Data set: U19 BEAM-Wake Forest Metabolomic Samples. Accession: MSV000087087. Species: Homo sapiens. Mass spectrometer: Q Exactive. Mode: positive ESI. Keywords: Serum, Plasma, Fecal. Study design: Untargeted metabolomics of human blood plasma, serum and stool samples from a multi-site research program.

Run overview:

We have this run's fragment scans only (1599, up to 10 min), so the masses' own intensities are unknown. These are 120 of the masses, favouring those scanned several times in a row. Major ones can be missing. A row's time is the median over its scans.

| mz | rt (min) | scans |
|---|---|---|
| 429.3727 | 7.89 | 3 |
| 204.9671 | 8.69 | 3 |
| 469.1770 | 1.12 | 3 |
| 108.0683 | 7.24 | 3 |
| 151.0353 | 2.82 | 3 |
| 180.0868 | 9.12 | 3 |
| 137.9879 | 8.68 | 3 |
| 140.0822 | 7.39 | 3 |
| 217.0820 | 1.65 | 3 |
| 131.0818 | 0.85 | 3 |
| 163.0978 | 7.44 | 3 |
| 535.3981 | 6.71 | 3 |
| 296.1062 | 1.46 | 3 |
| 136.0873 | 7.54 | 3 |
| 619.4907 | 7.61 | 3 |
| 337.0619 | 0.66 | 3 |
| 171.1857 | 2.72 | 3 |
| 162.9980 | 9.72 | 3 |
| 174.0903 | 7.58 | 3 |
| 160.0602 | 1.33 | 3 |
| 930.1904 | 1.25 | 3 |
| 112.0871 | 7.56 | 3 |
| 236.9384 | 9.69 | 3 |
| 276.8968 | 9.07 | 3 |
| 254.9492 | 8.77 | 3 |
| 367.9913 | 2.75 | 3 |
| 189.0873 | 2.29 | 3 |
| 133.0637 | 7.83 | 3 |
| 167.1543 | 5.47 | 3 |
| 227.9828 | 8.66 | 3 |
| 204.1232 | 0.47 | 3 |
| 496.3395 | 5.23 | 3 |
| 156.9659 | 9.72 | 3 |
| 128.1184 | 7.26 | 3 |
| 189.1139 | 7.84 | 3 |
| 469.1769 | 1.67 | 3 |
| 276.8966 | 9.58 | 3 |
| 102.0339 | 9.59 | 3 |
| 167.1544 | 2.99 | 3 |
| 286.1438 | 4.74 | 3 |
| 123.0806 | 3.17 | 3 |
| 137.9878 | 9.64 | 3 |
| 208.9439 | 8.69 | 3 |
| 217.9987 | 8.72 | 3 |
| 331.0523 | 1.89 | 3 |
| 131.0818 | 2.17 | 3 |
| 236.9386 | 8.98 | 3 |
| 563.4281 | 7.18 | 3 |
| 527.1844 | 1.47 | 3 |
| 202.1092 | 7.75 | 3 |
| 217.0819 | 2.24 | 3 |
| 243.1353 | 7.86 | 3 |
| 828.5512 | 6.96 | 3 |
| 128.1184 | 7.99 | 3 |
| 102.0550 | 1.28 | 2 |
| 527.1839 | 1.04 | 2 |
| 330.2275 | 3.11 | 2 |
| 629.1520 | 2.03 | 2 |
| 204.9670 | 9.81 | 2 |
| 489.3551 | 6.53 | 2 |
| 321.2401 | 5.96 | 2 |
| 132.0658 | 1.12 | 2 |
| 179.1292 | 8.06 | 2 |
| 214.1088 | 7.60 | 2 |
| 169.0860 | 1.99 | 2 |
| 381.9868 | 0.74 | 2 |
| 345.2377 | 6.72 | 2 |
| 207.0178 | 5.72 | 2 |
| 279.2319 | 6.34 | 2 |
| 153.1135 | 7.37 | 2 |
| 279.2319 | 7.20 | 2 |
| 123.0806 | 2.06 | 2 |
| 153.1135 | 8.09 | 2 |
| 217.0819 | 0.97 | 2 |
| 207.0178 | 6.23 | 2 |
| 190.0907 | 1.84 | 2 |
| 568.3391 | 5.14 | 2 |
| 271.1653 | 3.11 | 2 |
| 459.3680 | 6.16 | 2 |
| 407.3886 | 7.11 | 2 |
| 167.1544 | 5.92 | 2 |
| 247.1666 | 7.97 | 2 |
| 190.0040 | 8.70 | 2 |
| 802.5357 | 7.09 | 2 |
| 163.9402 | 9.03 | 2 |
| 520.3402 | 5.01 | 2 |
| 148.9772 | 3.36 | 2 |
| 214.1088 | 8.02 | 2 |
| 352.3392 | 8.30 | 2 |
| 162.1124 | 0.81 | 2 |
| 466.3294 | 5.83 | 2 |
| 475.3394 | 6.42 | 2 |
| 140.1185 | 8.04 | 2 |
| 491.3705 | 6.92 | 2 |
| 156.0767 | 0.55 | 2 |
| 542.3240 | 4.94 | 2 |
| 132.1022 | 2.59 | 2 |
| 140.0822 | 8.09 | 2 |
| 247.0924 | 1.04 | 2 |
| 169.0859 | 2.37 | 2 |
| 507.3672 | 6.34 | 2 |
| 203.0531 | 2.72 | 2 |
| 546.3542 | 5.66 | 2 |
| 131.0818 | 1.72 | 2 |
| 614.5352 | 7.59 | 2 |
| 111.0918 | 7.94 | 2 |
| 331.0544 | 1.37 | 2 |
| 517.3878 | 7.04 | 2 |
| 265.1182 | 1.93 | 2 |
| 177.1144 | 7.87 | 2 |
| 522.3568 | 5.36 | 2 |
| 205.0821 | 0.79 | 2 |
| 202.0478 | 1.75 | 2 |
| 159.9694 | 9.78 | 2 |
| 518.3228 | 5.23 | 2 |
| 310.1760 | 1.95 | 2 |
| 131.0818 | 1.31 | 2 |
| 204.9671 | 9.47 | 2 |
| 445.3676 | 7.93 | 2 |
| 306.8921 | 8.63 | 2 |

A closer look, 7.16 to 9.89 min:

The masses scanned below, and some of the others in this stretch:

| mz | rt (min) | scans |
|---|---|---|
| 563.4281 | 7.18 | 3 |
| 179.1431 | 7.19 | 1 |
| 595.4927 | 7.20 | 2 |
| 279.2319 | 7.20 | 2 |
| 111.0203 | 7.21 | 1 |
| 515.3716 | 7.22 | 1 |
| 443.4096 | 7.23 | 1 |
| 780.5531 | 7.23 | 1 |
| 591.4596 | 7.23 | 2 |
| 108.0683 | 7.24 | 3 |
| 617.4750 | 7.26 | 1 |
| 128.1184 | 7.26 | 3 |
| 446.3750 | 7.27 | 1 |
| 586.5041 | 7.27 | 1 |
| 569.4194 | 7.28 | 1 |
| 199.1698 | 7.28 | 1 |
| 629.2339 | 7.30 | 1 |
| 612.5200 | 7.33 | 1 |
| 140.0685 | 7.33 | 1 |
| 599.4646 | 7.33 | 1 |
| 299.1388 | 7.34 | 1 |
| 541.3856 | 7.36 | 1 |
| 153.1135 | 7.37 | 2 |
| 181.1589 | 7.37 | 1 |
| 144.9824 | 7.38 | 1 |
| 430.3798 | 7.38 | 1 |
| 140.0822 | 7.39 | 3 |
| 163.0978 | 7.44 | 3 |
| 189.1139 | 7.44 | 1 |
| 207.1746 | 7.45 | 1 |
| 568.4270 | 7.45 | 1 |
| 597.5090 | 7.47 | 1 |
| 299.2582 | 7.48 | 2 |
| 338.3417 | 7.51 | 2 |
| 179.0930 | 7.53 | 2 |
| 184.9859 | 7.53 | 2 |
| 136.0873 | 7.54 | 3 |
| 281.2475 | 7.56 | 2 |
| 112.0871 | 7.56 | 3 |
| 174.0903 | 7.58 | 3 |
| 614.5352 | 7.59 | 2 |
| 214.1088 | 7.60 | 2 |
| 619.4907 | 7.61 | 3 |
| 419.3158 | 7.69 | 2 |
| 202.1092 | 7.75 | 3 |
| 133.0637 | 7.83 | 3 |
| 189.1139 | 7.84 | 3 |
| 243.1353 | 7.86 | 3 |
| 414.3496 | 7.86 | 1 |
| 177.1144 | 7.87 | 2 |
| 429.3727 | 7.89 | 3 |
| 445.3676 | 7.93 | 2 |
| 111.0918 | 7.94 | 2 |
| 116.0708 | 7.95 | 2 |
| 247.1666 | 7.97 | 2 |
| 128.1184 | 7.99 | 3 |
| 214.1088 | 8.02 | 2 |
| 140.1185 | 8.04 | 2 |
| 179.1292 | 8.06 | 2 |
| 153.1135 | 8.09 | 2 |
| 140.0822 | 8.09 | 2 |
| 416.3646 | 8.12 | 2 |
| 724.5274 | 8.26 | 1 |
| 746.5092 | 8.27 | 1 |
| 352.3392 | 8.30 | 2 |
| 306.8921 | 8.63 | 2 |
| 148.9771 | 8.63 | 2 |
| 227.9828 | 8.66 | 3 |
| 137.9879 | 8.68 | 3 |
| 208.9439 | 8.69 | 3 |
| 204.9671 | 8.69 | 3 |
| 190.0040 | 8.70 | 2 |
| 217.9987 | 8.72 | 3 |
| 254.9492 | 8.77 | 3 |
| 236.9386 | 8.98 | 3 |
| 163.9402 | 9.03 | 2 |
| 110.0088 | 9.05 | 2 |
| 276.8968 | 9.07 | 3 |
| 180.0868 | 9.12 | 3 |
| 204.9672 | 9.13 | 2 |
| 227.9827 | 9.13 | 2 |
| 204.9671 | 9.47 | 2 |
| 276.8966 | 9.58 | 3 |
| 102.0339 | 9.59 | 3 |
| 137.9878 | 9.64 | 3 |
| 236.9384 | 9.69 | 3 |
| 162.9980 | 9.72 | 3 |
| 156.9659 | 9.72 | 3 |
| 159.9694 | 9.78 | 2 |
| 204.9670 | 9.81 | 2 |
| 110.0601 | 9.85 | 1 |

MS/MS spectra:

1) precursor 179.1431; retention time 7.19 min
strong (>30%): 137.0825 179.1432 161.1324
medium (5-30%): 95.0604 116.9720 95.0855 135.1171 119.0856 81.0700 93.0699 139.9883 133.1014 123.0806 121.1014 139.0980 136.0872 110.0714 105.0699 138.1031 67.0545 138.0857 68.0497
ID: C12H19O+; most likely C12H18O as [M+H]+. No structure assigned.

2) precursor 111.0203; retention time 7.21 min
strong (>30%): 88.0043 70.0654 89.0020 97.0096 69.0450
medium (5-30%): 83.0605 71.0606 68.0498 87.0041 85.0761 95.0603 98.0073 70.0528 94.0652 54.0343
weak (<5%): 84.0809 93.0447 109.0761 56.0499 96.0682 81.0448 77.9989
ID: Not annotated.

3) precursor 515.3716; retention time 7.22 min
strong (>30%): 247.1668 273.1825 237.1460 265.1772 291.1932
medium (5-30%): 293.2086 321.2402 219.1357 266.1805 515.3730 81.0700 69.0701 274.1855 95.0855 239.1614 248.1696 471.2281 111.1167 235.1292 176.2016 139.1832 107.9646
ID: By mass alone: 111.1167 C8H15+, 95.0855 C7H11+, 81.0700 C6H9+, 69.0701 C5H9+.

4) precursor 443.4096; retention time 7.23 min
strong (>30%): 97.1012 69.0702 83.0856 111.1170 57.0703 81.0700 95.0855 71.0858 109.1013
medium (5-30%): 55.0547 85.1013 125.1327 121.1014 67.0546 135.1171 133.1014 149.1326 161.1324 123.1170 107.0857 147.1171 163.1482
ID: Level 3: related to MG 24:1, with +H2 (+2.0157 Da). Likely C27H54O4, observed as [M+H]+. Likely change: two more hydrogens (a reduced form). Treat the relationship as a lead only.
Peak formulas, by exact mass:
- 55.0547: C4H7+
- 57.0703: C4H9+
- 67.0546: C5H7+
- 69.0702: C5H9+
- 71.0858: C5H11+
- 81.0700: C6H9+
- 83.0856: C6H11+
- 85.1013: C6H13+
- 95.0855: C7H11+
- 97.1012: C7H13+
- 107.0857: C8H11+
- 109.1013: C8H13+
- 111.1170: C8H15+
- 121.1014: C9H13+
- 123.1170: C9H15+
- 125.1327: C9H17+
- 133.1014: C10H13+
- 135.1171: C10H15+
- 147.1171: C11H15+
- 149.1326: C11H17+
- 161.1324: C12H17+
- 163.1482: C12H19+

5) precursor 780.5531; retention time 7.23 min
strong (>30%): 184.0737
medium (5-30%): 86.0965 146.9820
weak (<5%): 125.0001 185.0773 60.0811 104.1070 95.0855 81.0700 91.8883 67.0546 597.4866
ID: C44H79NO8P+; most likely C44H78NO8P as [M+H]+. No structure assigned. Estimated probability 0.98.
Peak formulas, by exact mass:
- 86.0965: C5H12N+
- 125.0001: C2H6O4P+
- 184.0737: C5H15NO4P+

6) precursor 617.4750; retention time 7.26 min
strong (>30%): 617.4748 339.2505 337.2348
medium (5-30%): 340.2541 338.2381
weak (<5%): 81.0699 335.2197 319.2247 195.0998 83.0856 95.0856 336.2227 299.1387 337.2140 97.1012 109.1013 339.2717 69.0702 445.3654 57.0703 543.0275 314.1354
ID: Tentative composition C36H66NaO6+. Estimated probability 0.68.
Peak formulas, by exact mass:
- 81.0699: C6H9+
- 335.2197: C18H32NaO4+
- 337.2348: C18H34NaO4+
- 339.2505: C18H36NaO4+
- 617.4748: precursor

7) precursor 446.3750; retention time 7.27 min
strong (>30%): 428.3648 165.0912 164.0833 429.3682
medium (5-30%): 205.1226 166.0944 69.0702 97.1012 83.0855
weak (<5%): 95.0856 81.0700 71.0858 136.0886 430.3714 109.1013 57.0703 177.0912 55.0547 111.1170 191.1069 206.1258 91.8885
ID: Formula candidates: C27H48N3O2+ 0.67. If right, neutral C27H47N3O2, [M+H]+. If C27H48N3O2+: fragment formulas: 428.3648 C27H46N3O+, 205.1226 C13H17O2+, 165.0912 C10H13O2+, 97.1012 C7H13+, 95.0856 C7H11+, 83.0855 C6H11+, 69.0702 C5H9+. Neutral losses: H2O to 428.3648.

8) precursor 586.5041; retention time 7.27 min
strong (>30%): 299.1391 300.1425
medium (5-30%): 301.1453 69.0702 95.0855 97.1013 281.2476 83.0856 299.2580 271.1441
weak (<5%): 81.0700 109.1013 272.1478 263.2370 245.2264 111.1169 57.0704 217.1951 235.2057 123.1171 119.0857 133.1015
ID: By mass alone: 97.1013 C7H13+, 95.0855 C7H11+, 83.0856 C6H11+, 69.0702 C5H9+.

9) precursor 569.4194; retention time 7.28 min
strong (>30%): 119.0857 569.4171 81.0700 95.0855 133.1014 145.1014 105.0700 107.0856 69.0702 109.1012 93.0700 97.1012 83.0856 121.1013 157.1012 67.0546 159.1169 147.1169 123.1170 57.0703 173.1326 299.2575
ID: Formula candidates: C36H57O5+ 0.83. If C36H57O5+: fragment formulas: 299.2575 C18H35O3+, 173.1326 C13H17+, 159.1169 C12H15+, 157.1012 C12H13+, 147.1169 C11H15+, 145.1014 C11H13+, 133.1014 C10H13+, 123.1170 C9H15+, 121.1013 C9H13+, 119.0857 C9H11+, 109.1012 C8H13+, 107.0856 C8H11+, 105.0700 C8H9+, 97.1012 C7H13+, 95.0855 C7H11+, 93.0700 C7H9+, 83.0856 C6H11+, 81.0700 C6H9+, 69.0702 C5H9+, 67.0546 C5H7+, 57.0703 C4H9+.

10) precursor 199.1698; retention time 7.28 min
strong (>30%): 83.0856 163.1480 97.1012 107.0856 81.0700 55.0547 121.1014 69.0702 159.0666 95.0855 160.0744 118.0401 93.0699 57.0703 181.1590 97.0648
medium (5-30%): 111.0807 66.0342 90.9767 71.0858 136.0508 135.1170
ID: The ion is C12H23O2+. Estimated probability 1.00.
Peak formulas, by exact mass:
- 55.0547: C4H7+
- 57.0703: C4H9+
- 69.0702: C5H9+
- 71.0858: C5H11+
- 81.0700: C6H9+
- 83.0856: C6H11+
- 93.0699: C7H9+
- 95.0855: C7H11+
- 97.0648: C6H9O+
- 97.1012: C7H13+
- 107.0856: C8H11+
- 111.0807: C7H11O+ (loss of C5H12O)
- 121.1014: C9H13+
- 135.1170: C10H15+
- 163.1480: C12H19+ (loss of 2 H2O)
- 181.1590: C12H21O+ (loss of H2O)

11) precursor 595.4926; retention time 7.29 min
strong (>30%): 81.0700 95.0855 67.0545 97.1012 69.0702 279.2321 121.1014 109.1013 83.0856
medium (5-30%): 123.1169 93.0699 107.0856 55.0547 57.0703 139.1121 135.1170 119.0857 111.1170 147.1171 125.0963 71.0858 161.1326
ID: C36H67O6+; most likely C36H66O6 as [M+H]+. No structure assigned. Estimated probability 0.85.
Peak formulas, by exact mass:
- 55.0547: C4H7+
- 57.0703: C4H9+
- 67.0545: C5H7+
- 69.0702: C5H9+
- 71.0858: C5H11+
- 81.0700: C6H9+
- 83.0856: C6H11+
- 93.0699: C7H9+
- 95.0855: C7H11+
- 97.1012: C7H13+
- 107.0856: C8H11+
- 109.1013: C8H13+
- 111.1170: C8H15+
- 119.0857: C9H11+
- 121.1014: C9H13+
- 123.1169: C9H15+
- 125.0963: C8H13O+
- 135.1170: C10H15+
- 139.1121: C9H15O+
- 147.1171: C11H15+
- 161.1326: C12H17+
- 279.2321: C18H31O2+

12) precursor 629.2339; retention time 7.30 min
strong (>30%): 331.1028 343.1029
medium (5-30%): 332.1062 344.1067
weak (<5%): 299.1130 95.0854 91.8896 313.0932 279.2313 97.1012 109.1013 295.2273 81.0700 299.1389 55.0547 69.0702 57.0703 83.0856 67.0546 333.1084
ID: Formula candidates: C31H37N2O12+ 0.27.

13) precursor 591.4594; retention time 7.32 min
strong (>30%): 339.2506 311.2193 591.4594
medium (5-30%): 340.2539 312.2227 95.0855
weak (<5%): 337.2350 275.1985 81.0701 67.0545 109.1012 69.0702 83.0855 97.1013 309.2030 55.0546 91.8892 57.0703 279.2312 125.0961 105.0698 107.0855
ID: Tentative composition C34H64NaO6+. Estimated probability 0.61.
Peak formulas, by exact mass:
- 95.0855: C7H11+
- 275.1985: C16H28NaO2+
- 311.2193: C16H32NaO4+
- 337.2350: C18H34NaO4+
- 339.2506: C18H36NaO4+
- 591.4594: precursor

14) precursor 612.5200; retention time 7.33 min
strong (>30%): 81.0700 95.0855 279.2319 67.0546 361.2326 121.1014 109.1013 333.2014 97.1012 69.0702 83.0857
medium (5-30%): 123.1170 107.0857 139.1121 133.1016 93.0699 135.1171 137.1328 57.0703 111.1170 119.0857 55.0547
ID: Probably FA 36:3;O4, C36H66O6, as [M+NH4]+. Estimated probability 0.82.
Peak formulas, by exact mass:
- 55.0547: C4H7+
- 57.0703: C4H9+
- 67.0546: C5H7+
- 69.0702: C5H9+
- 81.0700: C6H9+
- 83.0857: C6H11+
- 93.0699: C7H9+
- 95.0855: C7H11+
- 97.1012: C7H13+
- 107.0857: C8H11+
- 109.1013: C8H13+
- 111.1170: C8H15+
- 119.0857: C9H11+
- 121.1014: C9H13+
- 123.1170: C9H15+
- 133.1016: C10H13+
- 135.1171: C10H15+
- 137.1328: C10H17+
- 139.1121: C9H15O+
- 279.2319: C18H31O2+

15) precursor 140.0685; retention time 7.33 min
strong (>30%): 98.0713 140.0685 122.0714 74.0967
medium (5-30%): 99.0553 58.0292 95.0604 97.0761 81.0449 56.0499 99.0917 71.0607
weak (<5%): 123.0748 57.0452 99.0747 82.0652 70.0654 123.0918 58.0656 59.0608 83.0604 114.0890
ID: By mass alone: 99.0553 C4H7N2O+, 98.0713 C4H8N3+, 95.0604 C5H7N2+, 81.0449 C4H5N2+, 71.0607 C3H7N2+, 58.0292 C2H4NO+, 56.0499 C3H6N+.

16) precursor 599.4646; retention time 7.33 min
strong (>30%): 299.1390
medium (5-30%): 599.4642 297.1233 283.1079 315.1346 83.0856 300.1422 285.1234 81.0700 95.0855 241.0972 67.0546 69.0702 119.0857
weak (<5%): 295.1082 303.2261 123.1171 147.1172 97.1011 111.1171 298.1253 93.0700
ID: The ion is C36H64NaO5+. Another ion of the same compound would help confirm this.

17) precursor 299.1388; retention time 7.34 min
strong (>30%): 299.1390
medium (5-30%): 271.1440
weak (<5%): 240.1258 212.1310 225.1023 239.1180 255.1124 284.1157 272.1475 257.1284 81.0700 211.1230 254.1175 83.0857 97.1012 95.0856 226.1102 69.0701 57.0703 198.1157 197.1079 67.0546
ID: The ion is C17H19N2O3+. Estimated probability 0.99.
Peak formulas, by exact mass:
- 57.0703: C4H9+
- 67.0546: C5H7+
- 69.0701: C5H9+
- 81.0700: C6H9+
- 83.0857: C6H11+
- 95.0856: C7H11+
- 97.1012: C7H13+
- 197.1079: C13H13N2+
- 198.1157: C13H14N2+•
- 211.1230: C14H15N2+ (loss of C3H4O3)
- 212.1310: C14H16N2+•
- 225.1023: C14H13N2O+ (loss of C3H6O2)
- 226.1102: C14H14N2O+•
- 239.1180: C15H15N2O+ (loss of C2H4O2)
- 240.1258: C15H16N2O+•
- 254.1175: C16H16NO2+ (loss of CH3NO)
- 255.1124: C15H15N2O2+ (loss of C2H4O)
- 257.1284: C15H17N2O2+ (loss of C2H2O)
- 271.1440: C16H19N2O2+ (loss of CO)
- 284.1157: C16H16N2O3+•
- 299.1390: precursor

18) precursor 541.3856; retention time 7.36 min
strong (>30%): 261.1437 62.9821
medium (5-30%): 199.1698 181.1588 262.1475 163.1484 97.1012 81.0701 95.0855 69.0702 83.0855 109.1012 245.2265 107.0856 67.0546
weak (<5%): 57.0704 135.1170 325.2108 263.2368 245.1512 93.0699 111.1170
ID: By mass alone: 163.1484 C12H19+, 109.1012 C8H13+, 107.0856 C8H11+, 97.1012 C7H13+, 95.0855 C7H11+, 83.0855 C6H11+, 81.0701 C6H9+, 69.0702 C5H9+, 67.0546 C5H7+.

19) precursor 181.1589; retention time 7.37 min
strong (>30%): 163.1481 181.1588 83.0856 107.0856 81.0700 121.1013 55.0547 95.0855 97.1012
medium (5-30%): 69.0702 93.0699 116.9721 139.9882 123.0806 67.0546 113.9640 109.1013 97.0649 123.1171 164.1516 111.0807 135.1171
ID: The ion is C12H21O+. Estimated probability 1.00.
Peak formulas, by exact mass:
- 55.0547: C4H7+
- 67.0546: C5H7+
- 69.0702: C5H9+
- 81.0700: C6H9+
- 83.0856: C6H11+ (loss of C6H10O)
- 93.0699: C7H9+ (loss of C5H12O)
- 95.0855: C7H11+ (loss of C5H10O)
- 97.0649: C6H9O+ (loss of C6H12)
- 97.1012: C7H13+ (loss of C5H8O)
- 107.0856: C8H11+ (loss of C4H10O)
- 109.1013: C8H13+ (loss of C4H8O)
- 111.0807: C7H11O+ (loss of C5H10)
- 121.1013: C9H13+ (loss of C3H8O)
- 123.0806: C8H11O+ (loss of C4H10)
- 123.1171: C9H15+ (loss of C3H6O)
- 135.1171: C10H15+ (loss of C2H6O)
- 163.1481: C12H19+ (loss of H2O)
- 181.1588: precursor

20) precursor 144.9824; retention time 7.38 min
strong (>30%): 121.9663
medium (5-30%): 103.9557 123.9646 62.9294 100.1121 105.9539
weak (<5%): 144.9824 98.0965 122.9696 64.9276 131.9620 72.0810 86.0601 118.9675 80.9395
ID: Reads as inorganic or metal-containing ion. Estimated probability 0.80.

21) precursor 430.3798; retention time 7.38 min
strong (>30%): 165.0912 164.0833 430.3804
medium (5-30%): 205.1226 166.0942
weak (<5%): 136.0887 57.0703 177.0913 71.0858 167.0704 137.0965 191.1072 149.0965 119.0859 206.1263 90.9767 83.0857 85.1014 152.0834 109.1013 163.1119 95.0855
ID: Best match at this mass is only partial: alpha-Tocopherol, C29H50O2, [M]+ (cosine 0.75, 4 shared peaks). By mass alone: 165.0912 C10H13O2+.

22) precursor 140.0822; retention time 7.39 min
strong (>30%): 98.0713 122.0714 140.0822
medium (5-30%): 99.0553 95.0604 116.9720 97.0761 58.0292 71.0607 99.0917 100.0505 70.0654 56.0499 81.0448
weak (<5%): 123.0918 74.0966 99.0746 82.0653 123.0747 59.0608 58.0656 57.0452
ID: C6H10N3O+; most likely C6H9N3O as [M+H]+. No structure assigned. Estimated probability 0.85.
Peak formulas, by exact mass:
- 56.0499: C3H6N+ (loss of C3H4N2O)
- 58.0292: C2H4NO+ (loss of C4H6N2)
- 70.0654: C4H8N+ (loss of C2H2N2O)
- 71.0607: C3H7N2+ (loss of C3H3NO)
- 81.0448: C4H5N2+ (loss of C2H5NO)
- 82.0653: C5H8N+ (loss of CH2N2O)
- 95.0604: C5H7N2+ (loss of CH3NO)
- 97.0761: C5H9N2+ (loss of HNCO)
- 98.0713: C4H8N3+ (loss of C2H2O)
- 99.0553: C4H7N2O+ (loss of C2H3N)
- 100.0505: C3H6N3O+ (loss of C3H4)
- 122.0714: C6H8N3+ (loss of H2O)
- 140.0822: precursor

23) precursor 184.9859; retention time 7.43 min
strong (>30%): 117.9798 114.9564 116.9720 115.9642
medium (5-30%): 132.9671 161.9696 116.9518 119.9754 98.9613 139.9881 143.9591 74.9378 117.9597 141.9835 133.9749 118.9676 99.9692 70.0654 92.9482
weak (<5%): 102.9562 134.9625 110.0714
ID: Reads as inorganic or metal-containing ion. This scan alone may not settle the call. Estimated probability 0.78.

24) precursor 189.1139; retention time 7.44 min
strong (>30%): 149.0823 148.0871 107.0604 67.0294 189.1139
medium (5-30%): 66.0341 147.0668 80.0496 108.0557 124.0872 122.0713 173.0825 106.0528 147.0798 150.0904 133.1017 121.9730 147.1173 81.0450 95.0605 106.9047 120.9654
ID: Tentative composition C10H13N4+. Estimated probability 0.69.
Peak formulas, by exact mass:
- 66.0341: C4H4N+
- 67.0294: C3H3N2+
- 80.0496: C5H6N+
- 81.0450: C4H5N2+
- 95.0605: C5H7N2+ (loss of C5H6N2)
- 107.0604: C6H7N2+ (loss of C4H6N2)
- 108.0557: C5H6N3+ (loss of C5H7N)
- 122.0713: C6H8N3+ (loss of C4H5N)
- 124.0872: C6H10N3+ (loss of C4H3N)
- 147.0668: C7H7N4+ (loss of C3H6)
- 148.0871: C8H10N3+ (loss of C2H3N)
- 149.0823: C7H9N4+ (loss of C3H4)
- 173.0825: C9H9N4+ (loss of CH4)
- 189.1139: precursor

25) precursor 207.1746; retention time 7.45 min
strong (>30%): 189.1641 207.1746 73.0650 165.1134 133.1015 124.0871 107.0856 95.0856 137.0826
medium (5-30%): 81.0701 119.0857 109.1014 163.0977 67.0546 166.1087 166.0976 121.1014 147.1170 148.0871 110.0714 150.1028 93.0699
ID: C14H23O+; most likely C14H22O as [M+H]+. No structure assigned. Estimated probability 0.74.
Peak formulas, by exact mass:
- 67.0546: C5H7+
- 73.0650: C4H9O+
- 81.0701: C6H9+
- 93.0699: C7H9+
- 95.0856: C7H11+
- 107.0856: C8H11+
- 109.1014: C8H13+ (loss of C6H10O)
- 119.0857: C9H11+ (loss of C5H12O)
- 121.1014: C9H13+ (loss of C5H10O)
- 133.1015: C10H13+ (loss of C4H10O)
- 147.1170: C11H15+ (loss of C3H8O)
- 189.1641: C14H21+ (loss of H2O)
- 207.1746: precursor

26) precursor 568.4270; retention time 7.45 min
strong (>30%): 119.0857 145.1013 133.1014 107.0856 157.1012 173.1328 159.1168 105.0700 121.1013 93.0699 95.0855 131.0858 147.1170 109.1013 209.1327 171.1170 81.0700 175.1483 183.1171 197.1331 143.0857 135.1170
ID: Formula candidates: C38H54N3O+ 0.09. By mass alone: 173.1328 C13H17+, 171.1170 C13H15+, 159.1168 C12H15+, 157.1012 C12H13+, 147.1170 C11H15+, 145.1013 C11H13+, 143.0857 C11H11+, 135.1170 C10H15+, 133.1014 C10H13+, 131.0858 C10H11+, 121.1013 C9H13+, 119.0857 C9H11+, 109.1013 C8H13+, 107.0856 C8H11+, 105.0700 C8H9+, 95.0855 C7H11+, 93.0699 C7H9+, 81.0700 C6H9+.

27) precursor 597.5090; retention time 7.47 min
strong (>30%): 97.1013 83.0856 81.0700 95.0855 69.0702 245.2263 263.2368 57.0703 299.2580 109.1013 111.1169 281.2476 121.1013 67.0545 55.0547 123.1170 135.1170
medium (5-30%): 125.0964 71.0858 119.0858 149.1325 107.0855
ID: The ion is C36H69O6+. Estimated probability 0.99.
Peak formulas, by exact mass:
- 55.0547: C4H7+
- 57.0703: C4H9+
- 67.0545: C5H7+
- 69.0702: C5H9+
- 71.0858: C5H11+
- 81.0700: C6H9+
- 83.0856: C6H11+
- 95.0855: C7H11+
- 97.1013: C7H13+
- 107.0855: C8H11+
- 109.1013: C8H13+
- 111.1169: C8H15+
- 119.0858: C9H11+
- 121.1013: C9H13+
- 123.1170: C9H15+
- 125.0964: C8H13O+
- 135.1170: C10H15+
- 149.1325: C11H17+
- 245.2263: C18H29+
- 263.2368: C18H31O+
- 281.2476: C18H33O2+
- 299.2580: C18H35O3+

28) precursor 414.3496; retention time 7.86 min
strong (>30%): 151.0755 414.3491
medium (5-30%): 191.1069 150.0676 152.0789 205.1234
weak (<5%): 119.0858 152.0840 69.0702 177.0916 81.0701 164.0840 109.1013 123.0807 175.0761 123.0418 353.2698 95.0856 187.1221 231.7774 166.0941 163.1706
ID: Formula candidates: C24H49NO2P+ 0.09. By mass alone: 151.0755 C9H11O2+.

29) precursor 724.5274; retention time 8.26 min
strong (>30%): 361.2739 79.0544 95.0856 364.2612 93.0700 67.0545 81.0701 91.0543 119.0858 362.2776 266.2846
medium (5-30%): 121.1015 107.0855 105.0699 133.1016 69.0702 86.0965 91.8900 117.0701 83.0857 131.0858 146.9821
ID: Tentative composition C41H75NO7P+. Estimated probability 0.88. Likely class: Glycerophospholipids. This scan alone may not settle the call.
Peak formulas, by exact mass:
- 67.0545: C5H7+
- 69.0702: C5H9+
- 79.0544: C6H7+
- 81.0701: C6H9+
- 83.0857: C6H11+
- 86.0965: C5H12N+
- 91.0543: C7H7+
- 93.0700: C7H9+
- 95.0856: C7H11+
- 105.0699: C8H9+
- 107.0855: C8H11+
- 117.0701: C9H9+
- 119.0858: C9H11+
- 121.1015: C9H13+
- 131.0858: C10H11+
- 133.1016: C10H13+
- 266.2846: C18H36N+
- 361.2739: C23H37O3+
- 364.2612: C18H39NO4P+

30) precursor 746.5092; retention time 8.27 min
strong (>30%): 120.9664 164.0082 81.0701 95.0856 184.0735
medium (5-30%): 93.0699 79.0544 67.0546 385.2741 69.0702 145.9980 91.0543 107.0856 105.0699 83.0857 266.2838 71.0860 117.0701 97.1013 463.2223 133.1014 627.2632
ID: Tentative composition C41H74NNaO7P+. Estimated probability 0.85. Likely class: Glycerophospholipids. This scan alone may not settle the call.
Peak formulas, by exact mass:
- 67.0546: C5H7+
- 69.0702: C5H9+
- 71.0860: C5H11+
- 79.0544: C6H7+
- 81.0701: C6H9+
- 83.0857: C6H11+
- 91.0543: C7H7+
- 93.0699: C7H9+
- 95.0856: C7H11+
- 97.1013: C7H13+
- 105.0699: C8H9+
- 107.0856: C8H11+
- 117.0701: C9H9+
- 133.1014: C10H13+
- 145.9980: C2H6NNaO3P+
- 164.0082: C2H8NNaO4P+
- 266.2838: C18H36N+
- 385.2741: C25H37O3+
- 463.2223: C23H37NaO6P+

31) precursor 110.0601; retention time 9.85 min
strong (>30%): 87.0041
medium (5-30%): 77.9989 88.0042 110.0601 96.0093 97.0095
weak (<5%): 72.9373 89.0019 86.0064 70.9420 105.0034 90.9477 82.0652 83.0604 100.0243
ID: The ion is C6H8NO+. This scan alone may not settle the call. Much of the strong signal is not assigned to this ion.

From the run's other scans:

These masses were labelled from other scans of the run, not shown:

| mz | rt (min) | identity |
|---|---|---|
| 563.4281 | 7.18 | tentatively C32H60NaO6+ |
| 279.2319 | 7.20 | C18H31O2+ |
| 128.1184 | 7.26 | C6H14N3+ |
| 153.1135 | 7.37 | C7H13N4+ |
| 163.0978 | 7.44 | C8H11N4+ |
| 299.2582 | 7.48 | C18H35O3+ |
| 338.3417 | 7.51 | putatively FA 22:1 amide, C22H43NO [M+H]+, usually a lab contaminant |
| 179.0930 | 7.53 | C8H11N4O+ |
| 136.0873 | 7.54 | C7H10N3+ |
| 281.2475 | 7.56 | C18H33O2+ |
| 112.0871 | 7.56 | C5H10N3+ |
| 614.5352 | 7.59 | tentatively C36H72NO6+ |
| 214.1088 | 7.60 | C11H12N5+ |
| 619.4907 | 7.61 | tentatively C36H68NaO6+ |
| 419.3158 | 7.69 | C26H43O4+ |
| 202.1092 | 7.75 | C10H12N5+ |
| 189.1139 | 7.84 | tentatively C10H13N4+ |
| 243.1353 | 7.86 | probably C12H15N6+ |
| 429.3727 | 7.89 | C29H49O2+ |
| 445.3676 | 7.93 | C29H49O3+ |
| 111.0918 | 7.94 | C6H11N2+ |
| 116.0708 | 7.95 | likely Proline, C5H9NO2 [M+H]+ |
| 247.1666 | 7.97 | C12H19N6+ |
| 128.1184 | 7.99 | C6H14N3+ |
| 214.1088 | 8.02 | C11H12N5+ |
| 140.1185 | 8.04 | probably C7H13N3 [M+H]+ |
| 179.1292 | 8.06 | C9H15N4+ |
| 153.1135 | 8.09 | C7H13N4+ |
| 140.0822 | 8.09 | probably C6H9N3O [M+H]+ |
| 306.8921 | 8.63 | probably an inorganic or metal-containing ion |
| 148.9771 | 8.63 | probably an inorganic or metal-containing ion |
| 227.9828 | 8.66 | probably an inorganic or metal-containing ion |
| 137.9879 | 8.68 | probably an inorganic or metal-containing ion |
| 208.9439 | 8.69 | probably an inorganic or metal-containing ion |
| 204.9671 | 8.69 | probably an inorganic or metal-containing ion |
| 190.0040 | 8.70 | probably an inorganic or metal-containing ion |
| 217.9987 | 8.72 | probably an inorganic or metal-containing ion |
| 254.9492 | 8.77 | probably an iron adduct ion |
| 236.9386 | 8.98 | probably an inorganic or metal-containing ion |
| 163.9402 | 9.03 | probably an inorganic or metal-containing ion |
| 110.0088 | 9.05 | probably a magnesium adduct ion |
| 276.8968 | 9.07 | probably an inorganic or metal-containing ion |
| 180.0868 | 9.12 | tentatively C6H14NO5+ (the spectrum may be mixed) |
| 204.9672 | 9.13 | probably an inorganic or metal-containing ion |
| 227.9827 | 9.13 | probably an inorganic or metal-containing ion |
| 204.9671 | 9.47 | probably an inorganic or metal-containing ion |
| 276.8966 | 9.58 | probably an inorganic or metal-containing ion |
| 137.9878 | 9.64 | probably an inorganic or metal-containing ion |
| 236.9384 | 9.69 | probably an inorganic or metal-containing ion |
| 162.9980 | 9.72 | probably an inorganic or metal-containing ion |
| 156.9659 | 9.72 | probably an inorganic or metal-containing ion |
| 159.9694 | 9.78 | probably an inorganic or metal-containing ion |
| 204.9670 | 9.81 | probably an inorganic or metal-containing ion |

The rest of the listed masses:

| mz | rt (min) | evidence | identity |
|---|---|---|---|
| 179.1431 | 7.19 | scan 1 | probably C12H18O [M+H]+ |
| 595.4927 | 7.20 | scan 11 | probably C36H66O6 [M+H]+ |
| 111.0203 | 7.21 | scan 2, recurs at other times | unlabelled (perhaps background, or a peak's tail) |
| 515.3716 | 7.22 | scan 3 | unlabelled |
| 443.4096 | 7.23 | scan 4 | probably C27H54O4 [M+H]+ |
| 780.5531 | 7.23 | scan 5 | probably C44H78NO8P [M+H]+ |
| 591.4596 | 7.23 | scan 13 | tentatively C34H64NaO6+ |
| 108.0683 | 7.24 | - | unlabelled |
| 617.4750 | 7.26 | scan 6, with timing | probably [M+Na]+ of the molecule that gives 612.5200 (likely FA 36:3;O4) |
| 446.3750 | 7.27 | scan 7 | unlabelled |
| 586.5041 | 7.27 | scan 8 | unlabelled |
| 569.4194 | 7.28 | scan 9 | unlabelled |
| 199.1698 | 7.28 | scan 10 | C12H23O2+ |
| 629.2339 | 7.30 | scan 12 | unlabelled |
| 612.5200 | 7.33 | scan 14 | likely FA 36:3;O4, C36H66O6 [M+NH4]+ |
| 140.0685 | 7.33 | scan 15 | unlabelled |
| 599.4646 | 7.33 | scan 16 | probably C36H64NaO5+ |
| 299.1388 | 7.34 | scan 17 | C17H19N2O3+ |
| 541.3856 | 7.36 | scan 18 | unlabelled |
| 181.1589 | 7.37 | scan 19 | C12H21O+ |
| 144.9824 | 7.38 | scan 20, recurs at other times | probably an inorganic or metal-containing ion (perhaps background, or a peak's tail) |
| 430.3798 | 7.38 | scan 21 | unlabelled |
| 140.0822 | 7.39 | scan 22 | probably C6H9N3O [M+H]+ |
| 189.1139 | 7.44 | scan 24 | tentatively C10H13N4+ |
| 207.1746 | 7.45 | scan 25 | probably C14H22O [M+H]+ |
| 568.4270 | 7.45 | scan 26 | unlabelled |
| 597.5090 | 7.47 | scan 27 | C36H69O6+ |
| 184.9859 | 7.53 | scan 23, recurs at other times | probably an inorganic or metal-containing ion (perhaps background, or a peak's tail) |
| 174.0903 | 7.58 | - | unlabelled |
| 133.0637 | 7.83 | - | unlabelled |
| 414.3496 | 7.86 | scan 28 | unlabelled |
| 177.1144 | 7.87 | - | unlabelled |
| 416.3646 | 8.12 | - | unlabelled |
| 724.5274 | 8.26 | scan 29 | tentatively C41H75NO7P+ |
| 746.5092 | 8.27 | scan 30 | tentatively C41H74NNaO7P+ |
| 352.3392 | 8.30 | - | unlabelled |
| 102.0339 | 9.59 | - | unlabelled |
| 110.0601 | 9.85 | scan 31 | probably C6H8NO+ (the spectrum may be mixed) |

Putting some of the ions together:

- At 7.33 min, 2 masses probably come from one molecule, likely FA 36:3;O4 (C36H66O6): 612.5200 [M+NH4]+ and 617.4750 [M+Na]+.